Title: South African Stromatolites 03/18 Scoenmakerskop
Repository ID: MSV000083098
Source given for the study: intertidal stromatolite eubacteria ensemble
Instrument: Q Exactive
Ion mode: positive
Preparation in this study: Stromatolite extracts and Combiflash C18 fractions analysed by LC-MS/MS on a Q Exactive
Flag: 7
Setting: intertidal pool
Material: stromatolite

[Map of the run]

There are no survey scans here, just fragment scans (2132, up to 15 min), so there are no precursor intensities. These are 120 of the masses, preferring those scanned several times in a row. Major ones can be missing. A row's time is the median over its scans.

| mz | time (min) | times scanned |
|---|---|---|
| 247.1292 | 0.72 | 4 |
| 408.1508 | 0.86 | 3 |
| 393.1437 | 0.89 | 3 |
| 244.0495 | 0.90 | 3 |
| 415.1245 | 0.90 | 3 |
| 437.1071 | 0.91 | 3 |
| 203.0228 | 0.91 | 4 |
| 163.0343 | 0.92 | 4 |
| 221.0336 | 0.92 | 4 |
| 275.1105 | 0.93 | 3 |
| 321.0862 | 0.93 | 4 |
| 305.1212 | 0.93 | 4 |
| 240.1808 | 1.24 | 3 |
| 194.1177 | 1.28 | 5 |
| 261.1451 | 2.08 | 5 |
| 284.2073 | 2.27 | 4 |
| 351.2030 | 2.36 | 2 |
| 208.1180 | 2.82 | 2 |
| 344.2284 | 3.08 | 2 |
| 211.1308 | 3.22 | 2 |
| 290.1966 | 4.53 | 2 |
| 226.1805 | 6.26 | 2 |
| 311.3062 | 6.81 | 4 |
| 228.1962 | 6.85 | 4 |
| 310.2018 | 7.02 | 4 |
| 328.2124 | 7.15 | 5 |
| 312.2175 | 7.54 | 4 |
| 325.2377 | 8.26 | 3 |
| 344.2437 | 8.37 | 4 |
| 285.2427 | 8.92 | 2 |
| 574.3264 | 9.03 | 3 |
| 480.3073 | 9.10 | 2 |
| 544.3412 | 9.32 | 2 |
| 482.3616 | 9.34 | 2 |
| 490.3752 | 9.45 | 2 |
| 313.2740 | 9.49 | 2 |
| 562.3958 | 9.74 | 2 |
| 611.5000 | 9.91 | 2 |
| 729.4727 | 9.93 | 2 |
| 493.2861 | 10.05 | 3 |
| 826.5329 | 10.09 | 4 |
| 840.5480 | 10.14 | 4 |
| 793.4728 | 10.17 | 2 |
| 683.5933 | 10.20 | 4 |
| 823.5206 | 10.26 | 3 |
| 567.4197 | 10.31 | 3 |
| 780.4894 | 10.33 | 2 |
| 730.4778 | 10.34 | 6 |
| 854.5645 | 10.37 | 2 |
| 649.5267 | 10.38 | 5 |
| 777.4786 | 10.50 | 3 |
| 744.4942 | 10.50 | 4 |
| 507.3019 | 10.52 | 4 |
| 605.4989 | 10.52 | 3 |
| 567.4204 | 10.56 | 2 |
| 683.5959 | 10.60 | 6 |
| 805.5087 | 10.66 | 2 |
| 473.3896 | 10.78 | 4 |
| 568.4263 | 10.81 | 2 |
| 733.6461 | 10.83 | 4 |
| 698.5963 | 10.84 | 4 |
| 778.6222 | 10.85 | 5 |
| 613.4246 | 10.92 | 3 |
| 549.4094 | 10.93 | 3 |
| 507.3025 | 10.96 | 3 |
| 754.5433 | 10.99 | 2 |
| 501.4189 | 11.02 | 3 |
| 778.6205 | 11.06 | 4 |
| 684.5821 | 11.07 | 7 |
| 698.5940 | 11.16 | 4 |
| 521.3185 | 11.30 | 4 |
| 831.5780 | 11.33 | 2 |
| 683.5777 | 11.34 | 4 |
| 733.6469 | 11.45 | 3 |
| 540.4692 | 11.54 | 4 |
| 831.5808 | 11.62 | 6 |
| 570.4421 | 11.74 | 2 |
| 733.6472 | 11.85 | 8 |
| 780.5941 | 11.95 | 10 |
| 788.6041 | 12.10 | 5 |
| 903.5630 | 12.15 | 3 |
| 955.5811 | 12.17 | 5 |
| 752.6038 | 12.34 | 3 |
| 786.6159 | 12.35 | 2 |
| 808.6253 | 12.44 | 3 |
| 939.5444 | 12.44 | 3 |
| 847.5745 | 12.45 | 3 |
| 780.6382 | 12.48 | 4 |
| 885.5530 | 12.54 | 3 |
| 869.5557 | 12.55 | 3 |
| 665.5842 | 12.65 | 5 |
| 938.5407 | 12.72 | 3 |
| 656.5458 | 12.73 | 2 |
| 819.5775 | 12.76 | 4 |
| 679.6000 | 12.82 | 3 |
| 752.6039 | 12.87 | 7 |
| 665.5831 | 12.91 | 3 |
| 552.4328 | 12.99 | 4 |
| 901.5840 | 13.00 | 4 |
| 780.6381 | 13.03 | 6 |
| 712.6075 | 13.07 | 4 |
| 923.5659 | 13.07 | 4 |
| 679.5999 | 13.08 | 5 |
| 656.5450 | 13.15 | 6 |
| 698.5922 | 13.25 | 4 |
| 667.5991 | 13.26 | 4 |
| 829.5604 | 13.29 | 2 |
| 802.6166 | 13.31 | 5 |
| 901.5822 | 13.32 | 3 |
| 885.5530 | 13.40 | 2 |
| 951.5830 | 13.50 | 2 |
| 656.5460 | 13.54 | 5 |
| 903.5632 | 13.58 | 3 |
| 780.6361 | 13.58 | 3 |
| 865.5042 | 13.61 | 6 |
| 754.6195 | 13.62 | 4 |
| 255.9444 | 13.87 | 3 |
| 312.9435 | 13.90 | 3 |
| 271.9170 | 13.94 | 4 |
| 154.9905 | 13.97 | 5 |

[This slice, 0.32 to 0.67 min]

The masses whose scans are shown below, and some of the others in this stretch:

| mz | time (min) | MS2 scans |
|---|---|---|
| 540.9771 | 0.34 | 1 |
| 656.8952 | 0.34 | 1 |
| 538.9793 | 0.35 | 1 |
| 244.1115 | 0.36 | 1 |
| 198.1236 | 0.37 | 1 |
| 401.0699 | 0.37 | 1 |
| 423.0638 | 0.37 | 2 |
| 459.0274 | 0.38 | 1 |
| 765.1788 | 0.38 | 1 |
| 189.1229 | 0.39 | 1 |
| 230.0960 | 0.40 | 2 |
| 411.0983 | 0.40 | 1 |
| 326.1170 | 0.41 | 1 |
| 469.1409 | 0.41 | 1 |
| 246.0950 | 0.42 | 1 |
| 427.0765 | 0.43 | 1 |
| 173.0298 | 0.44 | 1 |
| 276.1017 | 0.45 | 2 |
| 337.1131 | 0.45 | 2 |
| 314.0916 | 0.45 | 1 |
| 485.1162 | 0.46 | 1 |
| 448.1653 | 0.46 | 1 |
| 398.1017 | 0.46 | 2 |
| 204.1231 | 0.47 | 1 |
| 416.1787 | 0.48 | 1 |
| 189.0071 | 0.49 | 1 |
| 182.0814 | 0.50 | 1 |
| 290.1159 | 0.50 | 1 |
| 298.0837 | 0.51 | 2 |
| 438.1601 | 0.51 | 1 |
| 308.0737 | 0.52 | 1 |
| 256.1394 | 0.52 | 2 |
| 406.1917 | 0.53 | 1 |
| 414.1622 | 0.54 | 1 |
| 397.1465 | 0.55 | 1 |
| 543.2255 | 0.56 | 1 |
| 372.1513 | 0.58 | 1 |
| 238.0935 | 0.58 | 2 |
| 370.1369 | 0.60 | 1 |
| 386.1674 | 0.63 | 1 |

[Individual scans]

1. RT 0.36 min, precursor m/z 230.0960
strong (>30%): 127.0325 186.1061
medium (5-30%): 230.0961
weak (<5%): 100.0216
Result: [M+H]+, C9H15N3O2S, C[N+](C)(C)C(Cc1c[nH]c(=S)[nH]1)C(=O)[O-], Ergothioneine [level 2].
Peak formulas, by exact mass:
- 230.0961 C9H16N3O2S+ (precursor)
- 186.1061 C8H16N3S+ loss of CO2
- 127.0325 C5H7N2S+ loss of C4H9NO2
- 100.0216 C4H6NS+ loss of C5H10N2O2

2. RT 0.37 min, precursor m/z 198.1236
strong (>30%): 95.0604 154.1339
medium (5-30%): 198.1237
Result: Ion formula C9H16N3O2+; adduct and structure open.
Chance of each structure for C9H15N3O2 [M+H]+:
- Hercynine, C[N+](C)(C)C(Cc1cnc[nH]1)C(=O)[O-] 33%
- something else 67%
Peak formulas, by exact mass:
- 198.1237 C9H16N3O2+ (precursor)
- 154.1339 C8H16N3+ loss of CO2
- 95.0604 C5H7N2+ loss of C4H9NO2

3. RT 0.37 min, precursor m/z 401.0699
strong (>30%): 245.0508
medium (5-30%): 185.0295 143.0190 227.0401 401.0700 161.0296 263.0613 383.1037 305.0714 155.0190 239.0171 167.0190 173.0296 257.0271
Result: Tentative formulas, best first: C14H18NaO12+, score 0.18. Neutral losses: C6H10O5 to 239.0171.

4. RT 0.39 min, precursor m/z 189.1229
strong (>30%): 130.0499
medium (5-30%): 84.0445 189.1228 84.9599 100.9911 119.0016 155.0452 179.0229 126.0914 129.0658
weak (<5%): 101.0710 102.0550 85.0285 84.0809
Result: Ion C8H17N2O3+, likely [M+H]+ of C8H16N2O3; structure open.
Peak formulas, by exact mass:
- 189.1228 C8H17N2O3+ (precursor)
- 130.0499 C5H8NO3+ loss of C3H9N
- 129.0658 C5H9N2O2+ loss of C3H8O
- 126.0914 C7H12NO+ loss of CH5NO2
- 102.0550 C4H8NO2+ loss of C4H9NO
- 101.0710 C4H9N2O+ loss of C4H8O2
- 85.0285 C4H5O2+ loss of C4H12N2O
- 84.0445 C4H6NO+ loss of C4H11NO2

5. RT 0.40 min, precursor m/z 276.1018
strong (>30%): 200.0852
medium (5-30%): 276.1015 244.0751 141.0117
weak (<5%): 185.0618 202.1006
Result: Tentative formulas, best first: C10H18N3O4S+, score 0.78. The first would be C10H17N3O4S as [M+H]+. If C10H18N3O4S+: assigned ions: 244.0751 C9H14N3O3S+, 200.0852 C8H14N3OS+, 141.0117 C5H5N2OS+. Neutral losses: CH4O to 244.0751.

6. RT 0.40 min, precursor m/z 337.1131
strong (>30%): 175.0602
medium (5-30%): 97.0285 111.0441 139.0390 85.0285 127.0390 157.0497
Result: Level 3: related to the [M+H]+ ion of 4-hydroxy-5-[[(2R,3R,4S,5S,6R)-3,4,5-trihydroxy-6-(hydroxymethyl)oxan-2-yl]oxymethyl]oxolan-2-one, O=C1CC(O)C(COC2OC(CO)C(O)C(O)C2O)O1, with +C2H2O (+42.0106 Da). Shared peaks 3, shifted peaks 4. Ion C13H21O10+, neutral C13H20O10. Treat the relationship as a lead only.
Peak formulas, by exact mass:
- 175.0602 C7H11O5+ loss of C6H10O5
- 157.0497 C7H9O4+ loss of C6H12O6
- 139.0390 C7H7O3+ loss of C6H14O7
- 127.0390 C6H7O3+
- 111.0441 C6H7O2+
- 97.0285 C5H5O2+
- 85.0285 C4H5O2+

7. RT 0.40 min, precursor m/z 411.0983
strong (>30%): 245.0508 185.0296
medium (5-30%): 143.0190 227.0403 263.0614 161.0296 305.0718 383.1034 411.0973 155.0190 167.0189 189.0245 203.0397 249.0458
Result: Tentative formulas, best first: C19H20N2NaO5S+, score 0.11. Neutral losses: CO to 383.1034.

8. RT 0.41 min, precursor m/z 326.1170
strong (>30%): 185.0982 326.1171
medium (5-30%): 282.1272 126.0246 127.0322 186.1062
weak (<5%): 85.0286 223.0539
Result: Tentative formulas, best first: C14H20N3O4S+, score 0.77. The first would be C14H19N3O4S as [M+H]+. If C14H20N3O4S+: fragment formulas: 282.1272 C13H20N3O2S+, 186.1062 C8H16N3S+, 127.0322 C5H7N2S+, 85.0286 C4H5O2+. Neutral losses: CO2 to 282.1272.

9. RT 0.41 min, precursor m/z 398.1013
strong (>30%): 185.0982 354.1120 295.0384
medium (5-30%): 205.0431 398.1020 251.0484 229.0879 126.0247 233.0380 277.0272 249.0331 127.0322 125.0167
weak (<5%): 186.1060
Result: Tentative formulas, best first: C16H20N3O7S+, score 0.44. Neutral losses: CO2 to 354.1120.

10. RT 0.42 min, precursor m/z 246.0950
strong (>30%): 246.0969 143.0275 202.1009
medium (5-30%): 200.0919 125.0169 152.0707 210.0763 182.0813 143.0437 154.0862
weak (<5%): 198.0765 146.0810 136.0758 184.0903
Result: Low-mass fragments fit 146.0810 C6H12NO3+, 136.0758 C8H10NO+.

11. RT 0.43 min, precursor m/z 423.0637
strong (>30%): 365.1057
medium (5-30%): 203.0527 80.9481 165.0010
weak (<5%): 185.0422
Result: Likely metal adduct ion.

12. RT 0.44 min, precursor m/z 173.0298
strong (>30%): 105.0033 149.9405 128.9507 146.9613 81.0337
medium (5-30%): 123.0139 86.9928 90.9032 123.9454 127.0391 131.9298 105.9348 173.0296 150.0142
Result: No annotation.

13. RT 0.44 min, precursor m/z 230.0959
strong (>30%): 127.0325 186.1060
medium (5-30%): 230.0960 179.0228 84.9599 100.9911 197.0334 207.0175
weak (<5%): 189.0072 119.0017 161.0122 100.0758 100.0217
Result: Ion formula C9H16N3O2S+; adduct and structure open. Likely class: Carboxylic acids and derivatives.
Peak formulas, by exact mass:
- 230.0960 C9H16N3O2S+ (precursor)
- 186.1060 C8H16N3S+ loss of CO2
- 127.0325 C5H7N2S+ loss of C4H9NO2

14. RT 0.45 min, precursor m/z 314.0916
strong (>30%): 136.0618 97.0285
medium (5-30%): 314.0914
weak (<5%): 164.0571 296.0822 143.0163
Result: 5'-Deoxy-5'-(methylsulfinyl)adenosine, C11H15N5O4S, [M+H]+, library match (level 2). SMILES CS(=O)CC1OC(n2cnc3c(N)ncnc32)C(O)C1O. (5'-deoxyribonucleosides).
Peak formulas, by exact mass:
- 314.0914 C11H16N5O4S+ (precursor)
- 164.0571 C6H6N5O+ loss of C5H10O3S
- 143.0163 C6H7O2S+ loss of C5H9N5O2
- 136.0618 C5H6N5+ protonated adenine
- 97.0285 C5H5O2+

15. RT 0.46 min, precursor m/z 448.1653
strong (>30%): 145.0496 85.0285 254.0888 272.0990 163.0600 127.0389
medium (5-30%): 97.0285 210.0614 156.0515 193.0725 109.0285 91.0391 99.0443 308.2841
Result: Ion formula C15H30NO14+; adduct and structure open.
Peak formulas, by exact mass:
- 272.0990 C8H18NO9+ loss of C7H12O5
- 210.0614 C6H12NO7+
- 193.0725 C10H11NO3+•
- 163.0600 C6H11O5+
- 145.0496 C6H9O4+
- 127.0389 C6H7O3+
- 109.0285 C6H5O2+
- 99.0443 C5H7O2+
- 97.0285 C5H5O2+
- 91.0391 C3H7O3+
- 85.0285 C4H5O2+

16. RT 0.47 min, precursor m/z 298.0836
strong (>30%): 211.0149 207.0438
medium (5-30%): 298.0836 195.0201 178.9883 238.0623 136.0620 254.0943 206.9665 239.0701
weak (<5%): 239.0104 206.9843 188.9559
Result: Ion formula C10H17N3NaO4S+; adduct and structure open. This ion alone may not settle the call.
Peak formulas, by exact mass:
- 298.0836 C10H17N3NaO4S+ (precursor)
- 254.0943 C9H17N3NaO2S+ loss of CO2
- 238.0623 C8H13N3NaO2S+ loss of C2H4O2
- 211.0149 C6H8N2NaO3S+ loss of C4H9NO
- 207.0438 C6H11N2O4S+ loss of C4H6NNa
- 195.0201 C6H8N2NaO2S+ loss of C4H9NO2
- 178.9883 C5H4N2NaO2S+ loss of C5H13NO2

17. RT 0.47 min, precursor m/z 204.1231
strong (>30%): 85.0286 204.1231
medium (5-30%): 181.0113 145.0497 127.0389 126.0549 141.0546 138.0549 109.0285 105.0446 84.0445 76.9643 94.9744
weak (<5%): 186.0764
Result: Tentative formulas, best first: C9H18NO4+, score 0.83. The first would be C9H17NO4 as [M+H]+. If C9H18NO4+: fragment formulas: 145.0497 C6H9O4+, 141.0546 C7H9O3+, 138.0549 C7H8NO2+, 127.0389 C6H7O3+, 126.0549 C6H8NO2+, 109.0285 C6H5O2+, 85.0286 C4H5O2+, 84.0445 C4H6NO+. Neutral losses: C3H9N to 145.0497.

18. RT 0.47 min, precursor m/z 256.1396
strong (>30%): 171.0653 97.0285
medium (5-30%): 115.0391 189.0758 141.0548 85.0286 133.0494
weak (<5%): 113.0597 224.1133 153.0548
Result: Ion C9H22NO7+, likely [M+NH4]+ of C9H18O7; structure open.
Peak formulas, by exact mass:
- 189.0758 C8H13O5+
- 171.0653 C8H11O4+
- 141.0548 C7H9O3+
- 133.0494 C5H9O4+
- 115.0391 C5H7O3+
- 97.0285 C5H5O2+
- 85.0286 C4H5O2+

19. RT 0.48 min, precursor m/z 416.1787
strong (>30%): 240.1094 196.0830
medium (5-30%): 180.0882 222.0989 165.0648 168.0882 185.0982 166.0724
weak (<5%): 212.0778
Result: Ion C16H26N5O8+, likely [M+H]+ of C16H25N5O8; structure open.
Peak formulas, by exact mass:
- 240.1094 C9H14N5O3+ loss of C7H12O5
- 222.0989 C9H12N5O2+ loss of C7H14O6
- 196.0830 C7H10N5O2+
- 180.0882 C7H10N5O+
- 168.0882 C6H10N5O+
- 166.0724 C6H8N5O+
- 165.0648 C6H7N5O+•

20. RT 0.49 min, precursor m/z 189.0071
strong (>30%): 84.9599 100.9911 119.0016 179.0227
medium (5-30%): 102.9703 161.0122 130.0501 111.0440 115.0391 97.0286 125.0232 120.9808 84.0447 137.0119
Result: Likely calcium adduct ion: CaC5H9O5+.

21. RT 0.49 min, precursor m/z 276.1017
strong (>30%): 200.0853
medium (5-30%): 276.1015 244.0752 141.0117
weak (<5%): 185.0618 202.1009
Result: Tentative formulas, best first: C10H18N3O4S+, score 0.84. The first would be C10H17N3O4S as [M+H]+. If C10H18N3O4S+: peaks explained: 244.0752 C9H14N3O3S+, 200.0853 C8H14N3OS+, 141.0117 C5H5N2OS+. Neutral losses: CH4O to 244.0752.

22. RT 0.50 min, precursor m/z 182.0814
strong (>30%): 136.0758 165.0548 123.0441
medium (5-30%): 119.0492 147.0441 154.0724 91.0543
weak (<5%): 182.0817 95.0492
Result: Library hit: Tyrosine; C9H11NO3; [M+H]+; NC(Cc1ccc(O)cc1)C(=O)O.
Peak formulas, by exact mass:
- 182.0817 C9H12NO3+ (precursor)
- 165.0548 C9H9O3+ loss of NH3
- 147.0441 C9H7O2+ loss of H2O + NH3
- 136.0758 C8H10NO+ loss of CH2O2
- 123.0441 C7H7O2+ loss of C2H5NO
- 119.0492 C8H7O+ loss of CH5NO2
- 95.0492 C6H7O+ loss of C3H5NO2
- 91.0543 C7H7+ loss of C2H5NO3

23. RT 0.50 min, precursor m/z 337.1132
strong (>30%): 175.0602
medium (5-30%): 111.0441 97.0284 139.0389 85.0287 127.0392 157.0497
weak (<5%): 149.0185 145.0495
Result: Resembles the [M+H]+ spectrum of 4-hydroxy-5-[[(2R,3R,4S,5S,6R)-3,4,5-trihydroxy-6-(hydroxymethyl)oxan-2-yl]oxymethyl]oxolan-2-one (O=C1CC(O)C(COC2OC(CO)C(O)C(O)C2O)O1, m/z 295.1024); the precursor differs by +C2H2O. (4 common, 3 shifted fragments) Formula C13H20O10, [M+H]+. The scaffold is a hypothesis.
Peak formulas, by exact mass:
- 175.0602 C7H11O5+ loss of C6H10O5
- 157.0497 C7H9O4+ loss of C6H12O6
- 139.0389 C7H7O3+ loss of C6H14O7
- 127.0392 C6H7O3+
- 111.0441 C6H7O2+
- 97.0284 C5H5O2+
- 85.0287 C4H5O2+

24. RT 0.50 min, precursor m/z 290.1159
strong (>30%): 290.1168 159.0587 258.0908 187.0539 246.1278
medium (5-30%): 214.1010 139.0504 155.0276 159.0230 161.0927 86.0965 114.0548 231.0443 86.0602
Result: Neutral losses: CH4O to 258.0908. Low-mass fragments fit 161.0927 C6H13N2O3+, 139.0504 C6H7N2O2+, 114.0548 C5H8NO2+, 86.0965 C5H12N+, 86.0602 C4H8NO+.

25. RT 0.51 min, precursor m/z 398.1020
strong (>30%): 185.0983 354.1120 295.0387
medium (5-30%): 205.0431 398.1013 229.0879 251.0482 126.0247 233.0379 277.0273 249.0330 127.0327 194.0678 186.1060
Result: Tentative formulas, best first: C16H20N3O7S+, score 0.82. The first would be C16H19N3O7S as [M+H]+. If C16H20N3O7S+: fragment formulas: 354.1120 C15H20N3O5S+, 295.0387 C12H11N2O5S+, 277.0273 C12H9N2O4S+, 251.0482 C11H11N2O3S+, 249.0330 C11H9N2O3S+, 233.0379 C11H9N2O2S+, 205.0431 C10H9N2OS+, 186.1060 C8H16N3S+, 127.0327 C5H7N2S+. Neutral losses: CO2 to 354.1120.

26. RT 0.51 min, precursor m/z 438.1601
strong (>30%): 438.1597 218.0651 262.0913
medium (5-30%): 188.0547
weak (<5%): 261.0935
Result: Elutes with scan 19, and together they fit one molecule, C16H25N5O8, as [M+H]+ there and [M+Na]+ here. So this ion is probably C16H25N5NaO8+.
Peak formulas, by exact mass:
- 438.1597 C16H25N5NaO8+ (precursor)
- 218.0651 C7H9N5NaO2+

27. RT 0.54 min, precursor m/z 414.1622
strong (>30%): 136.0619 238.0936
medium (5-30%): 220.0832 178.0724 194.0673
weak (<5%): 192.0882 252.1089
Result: Ion C16H24N5O8+, likely [M+H]+ of C16H23N5O8; structure open.
Peak formulas, by exact mass:
- 238.0936 C9H12N5O3+ loss of C7H12O5
- 220.0832 C9H10N5O2+ loss of C7H14O6
- 194.0673 C7H8N5O2+
- 192.0882 C8H10N5O+
- 178.0724 C7H8N5O+
- 136.0619 C5H6N5+

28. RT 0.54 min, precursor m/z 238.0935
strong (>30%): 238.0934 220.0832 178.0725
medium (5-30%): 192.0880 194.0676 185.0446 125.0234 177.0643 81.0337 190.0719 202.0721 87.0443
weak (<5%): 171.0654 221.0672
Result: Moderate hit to Biopterin, OC(c1cnc2[nH]c(N)nc(=O)c2n1)C(C)O; C9H11N5O3 as [M+H]+. The formula is firmer than the structure. Class: Pteridines and derivatives.
Peak formulas, by exact mass:
- 238.0934 C9H12N5O3+ (precursor)
- 221.0672 C9H9N4O3+ loss of NH3
- 220.0832 C9H10N5O2+ loss of H2O
- 202.0721 C9H8N5O+ loss of 2 H2O
- 194.0676 C7H8N5O2+ loss of C2H4O
- 192.0880 C8H10N5O+ loss of CH2O2
- 178.0725 C7H8N5O+ loss of C2H4O2
- 177.0643 C7H7N5O+•

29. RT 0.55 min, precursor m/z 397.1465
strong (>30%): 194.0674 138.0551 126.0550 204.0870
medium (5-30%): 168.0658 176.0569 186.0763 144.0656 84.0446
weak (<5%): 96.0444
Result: Tentative composition C14H25N2O11+.
Peak formulas, by exact mass:
- 204.0870 C8H14NO5+ loss of C6H11NO6
- 186.0763 C8H12NO4+
- 168.0658 C8H10NO3+
- 144.0656 C6H10NO3+
- 138.0551 C7H8NO2+
- 126.0550 C6H8NO2+
- 84.0446 C4H6NO+

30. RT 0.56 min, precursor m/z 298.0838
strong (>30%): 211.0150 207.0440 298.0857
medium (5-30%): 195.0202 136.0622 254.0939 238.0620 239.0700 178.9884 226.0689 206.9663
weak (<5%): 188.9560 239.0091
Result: Tentative composition C10H17N3NaO4S+. This ion alone may not settle the call.
Peak formulas, by exact mass:
- 298.0857 C10H17N3NaO4S+ (precursor)
- 254.0939 C9H17N3NaO2S+ loss of CO2
- 238.0620 C8H13N3NaO2S+ loss of C2H4O2
- 211.0150 C6H8N2NaO3S+ loss of C4H9NO
- 207.0440 C6H11N2O4S+ loss of C4H6NNa
- 195.0202 C6H8N2NaO2S+ loss of C4H9NO2
- 178.9884 C5H4N2NaO2S+ loss of C5H13NO2

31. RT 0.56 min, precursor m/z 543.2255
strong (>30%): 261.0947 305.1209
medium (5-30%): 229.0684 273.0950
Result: Tentative formulas, best first: C20H40NaO15+, score 0.15.

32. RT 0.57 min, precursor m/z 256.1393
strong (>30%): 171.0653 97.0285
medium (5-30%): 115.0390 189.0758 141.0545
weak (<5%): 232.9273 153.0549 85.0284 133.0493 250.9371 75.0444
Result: Ion C9H22NO7+, likely [M+NH4]+ of C9H18O7; structure open.
Peak formulas, by exact mass:
- 189.0758 C8H13O5+
- 171.0653 C8H11O4+
- 141.0545 C7H9O3+
- 115.0390 C5H7O3+
- 97.0285 C5H5O2+

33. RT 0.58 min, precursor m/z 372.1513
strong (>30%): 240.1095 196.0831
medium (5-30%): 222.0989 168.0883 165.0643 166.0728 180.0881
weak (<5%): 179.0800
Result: Ion C14H22N5O7+, likely [M+H]+ of C14H21N5O7; structure open. Likely class: Pteridines and derivatives.
Peak formulas, by exact mass:
- 240.1095 C9H14N5O3+ loss of C5H8O4
- 222.0989 C9H12N5O2+ loss of C5H10O5
- 196.0831 C7H10N5O2+ loss of C7H12O5
- 180.0881 C7H10N5O+ loss of C7H12O6
- 168.0883 C6H10N5O+
- 166.0728 C6H8N5O+

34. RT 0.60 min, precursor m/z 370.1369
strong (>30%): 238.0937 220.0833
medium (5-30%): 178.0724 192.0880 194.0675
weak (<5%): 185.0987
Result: Ion C14H20N5O7+, likely [M+H]+ of C14H19N5O7; structure open.
Peak formulas, by exact mass:
- 238.0937 C9H12N5O3+ loss of C5H8O4
- 220.0833 C9H10N5O2+ loss of C5H10O5
- 194.0675 C7H8N5O2+ loss of C7H12O5
- 192.0880 C8H10N5O+ loss of C6H10O6
- 178.0724 C7H8N5O+ loss of C7H12O6

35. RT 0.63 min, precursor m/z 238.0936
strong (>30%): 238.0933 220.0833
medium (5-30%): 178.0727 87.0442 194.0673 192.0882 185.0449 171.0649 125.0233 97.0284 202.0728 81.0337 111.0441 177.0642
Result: Tentative: Biopterin (C9H11N5O3, [M+H]+), CC(O)C(O)c1cnc2[nH]c(N)nc(=O)c2n1, or a close isomer.
Peak formulas, by exact mass:
- 238.0933 C9H12N5O3+ (precursor)
- 220.0833 C9H10N5O2+ loss of H2O
- 202.0728 C9H8N5O+ loss of 2 H2O
- 194.0673 C7H8N5O2+ loss of C2H4O
- 192.0882 C8H10N5O+ loss of CH2O2
- 178.0727 C7H8N5O+ loss of C2H4O2
- 177.0642 C7H7N5O+•

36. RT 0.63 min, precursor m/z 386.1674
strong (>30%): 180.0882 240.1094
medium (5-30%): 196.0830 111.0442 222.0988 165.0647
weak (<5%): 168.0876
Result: Tentative composition C15H24N5O7+.
Peak formulas, by exact mass:
- 240.1094 C9H14N5O3+ loss of C6H10O4
- 222.0988 C9H12N5O2+ loss of C6H12O5
- 196.0830 C7H10N5O2+ loss of C8H14O5
- 180.0882 C7H10N5O+
- 111.0442 C6H7O2+

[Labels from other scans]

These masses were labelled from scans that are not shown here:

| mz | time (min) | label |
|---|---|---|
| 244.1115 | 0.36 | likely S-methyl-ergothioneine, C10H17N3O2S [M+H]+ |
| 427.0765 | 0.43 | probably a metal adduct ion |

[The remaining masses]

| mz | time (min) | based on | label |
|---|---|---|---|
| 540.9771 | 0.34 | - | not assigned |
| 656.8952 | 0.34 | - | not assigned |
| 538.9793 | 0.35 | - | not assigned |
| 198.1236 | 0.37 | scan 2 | C9H16N3O2+ |
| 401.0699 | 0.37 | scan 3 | not assigned |
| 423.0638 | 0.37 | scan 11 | probably a metal adduct ion |
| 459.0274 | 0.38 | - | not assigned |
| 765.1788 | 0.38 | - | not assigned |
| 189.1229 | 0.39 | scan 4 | probably C8H16N2O3 [M+H]+ |
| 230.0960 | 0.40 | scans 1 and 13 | putatively Ergothioneine, C9H15N3O2S [M+H]+ |
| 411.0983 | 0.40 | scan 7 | not assigned |
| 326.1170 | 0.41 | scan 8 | not assigned |
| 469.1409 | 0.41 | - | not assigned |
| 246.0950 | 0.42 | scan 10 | not assigned |
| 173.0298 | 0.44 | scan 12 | not assigned |
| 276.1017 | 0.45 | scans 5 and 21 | not assigned |
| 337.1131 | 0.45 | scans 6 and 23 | probably C13H20O10 [M+H]+ |
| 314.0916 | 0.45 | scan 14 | putatively 5'-Deoxy-5'-(methylsulfinyl)adenosine, C11H15N5O4S [M+H]+ |
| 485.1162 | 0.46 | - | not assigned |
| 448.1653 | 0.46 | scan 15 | C15H30NO14+ |
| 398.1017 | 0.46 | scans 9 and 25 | not assigned |
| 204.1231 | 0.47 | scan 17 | not assigned |
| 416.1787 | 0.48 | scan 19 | probably C16H25N5O8 [M+H]+ |
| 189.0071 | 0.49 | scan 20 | probably a calcium adduct ion |
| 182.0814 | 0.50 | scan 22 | putatively Tyrosine, C9H11NO3 [M+H]+ |
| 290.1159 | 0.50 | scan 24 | not assigned |
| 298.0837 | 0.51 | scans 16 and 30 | probably C10H17N3NaO4S+ |
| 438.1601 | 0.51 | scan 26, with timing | probably [M+Na]+ of the molecule that gives 416.1787 (C16H25N5O8) |
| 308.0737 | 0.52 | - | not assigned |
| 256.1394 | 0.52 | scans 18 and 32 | probably C9H18O7 [M+NH4]+ |
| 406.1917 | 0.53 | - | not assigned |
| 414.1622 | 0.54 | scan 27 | probably C16H23N5O8 [M+H]+ |
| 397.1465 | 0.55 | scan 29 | tentatively C14H25N2O11+ |
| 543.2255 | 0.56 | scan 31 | not assigned |
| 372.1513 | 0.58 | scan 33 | probably C14H21N5O7 [M+H]+ |
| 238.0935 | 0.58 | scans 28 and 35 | tentatively Biopterin or an isomer, C9H11N5O3 [M+H]+ |
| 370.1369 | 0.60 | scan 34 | probably C14H19N5O7 [M+H]+ |
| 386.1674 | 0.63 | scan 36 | tentatively C15H24N5O7+ |

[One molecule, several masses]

- At 0.48 min, 2 masses probably come from one molecule, C16H25N5O8: 416.1787 [M+H]+ and 438.1601 [M+Na]+.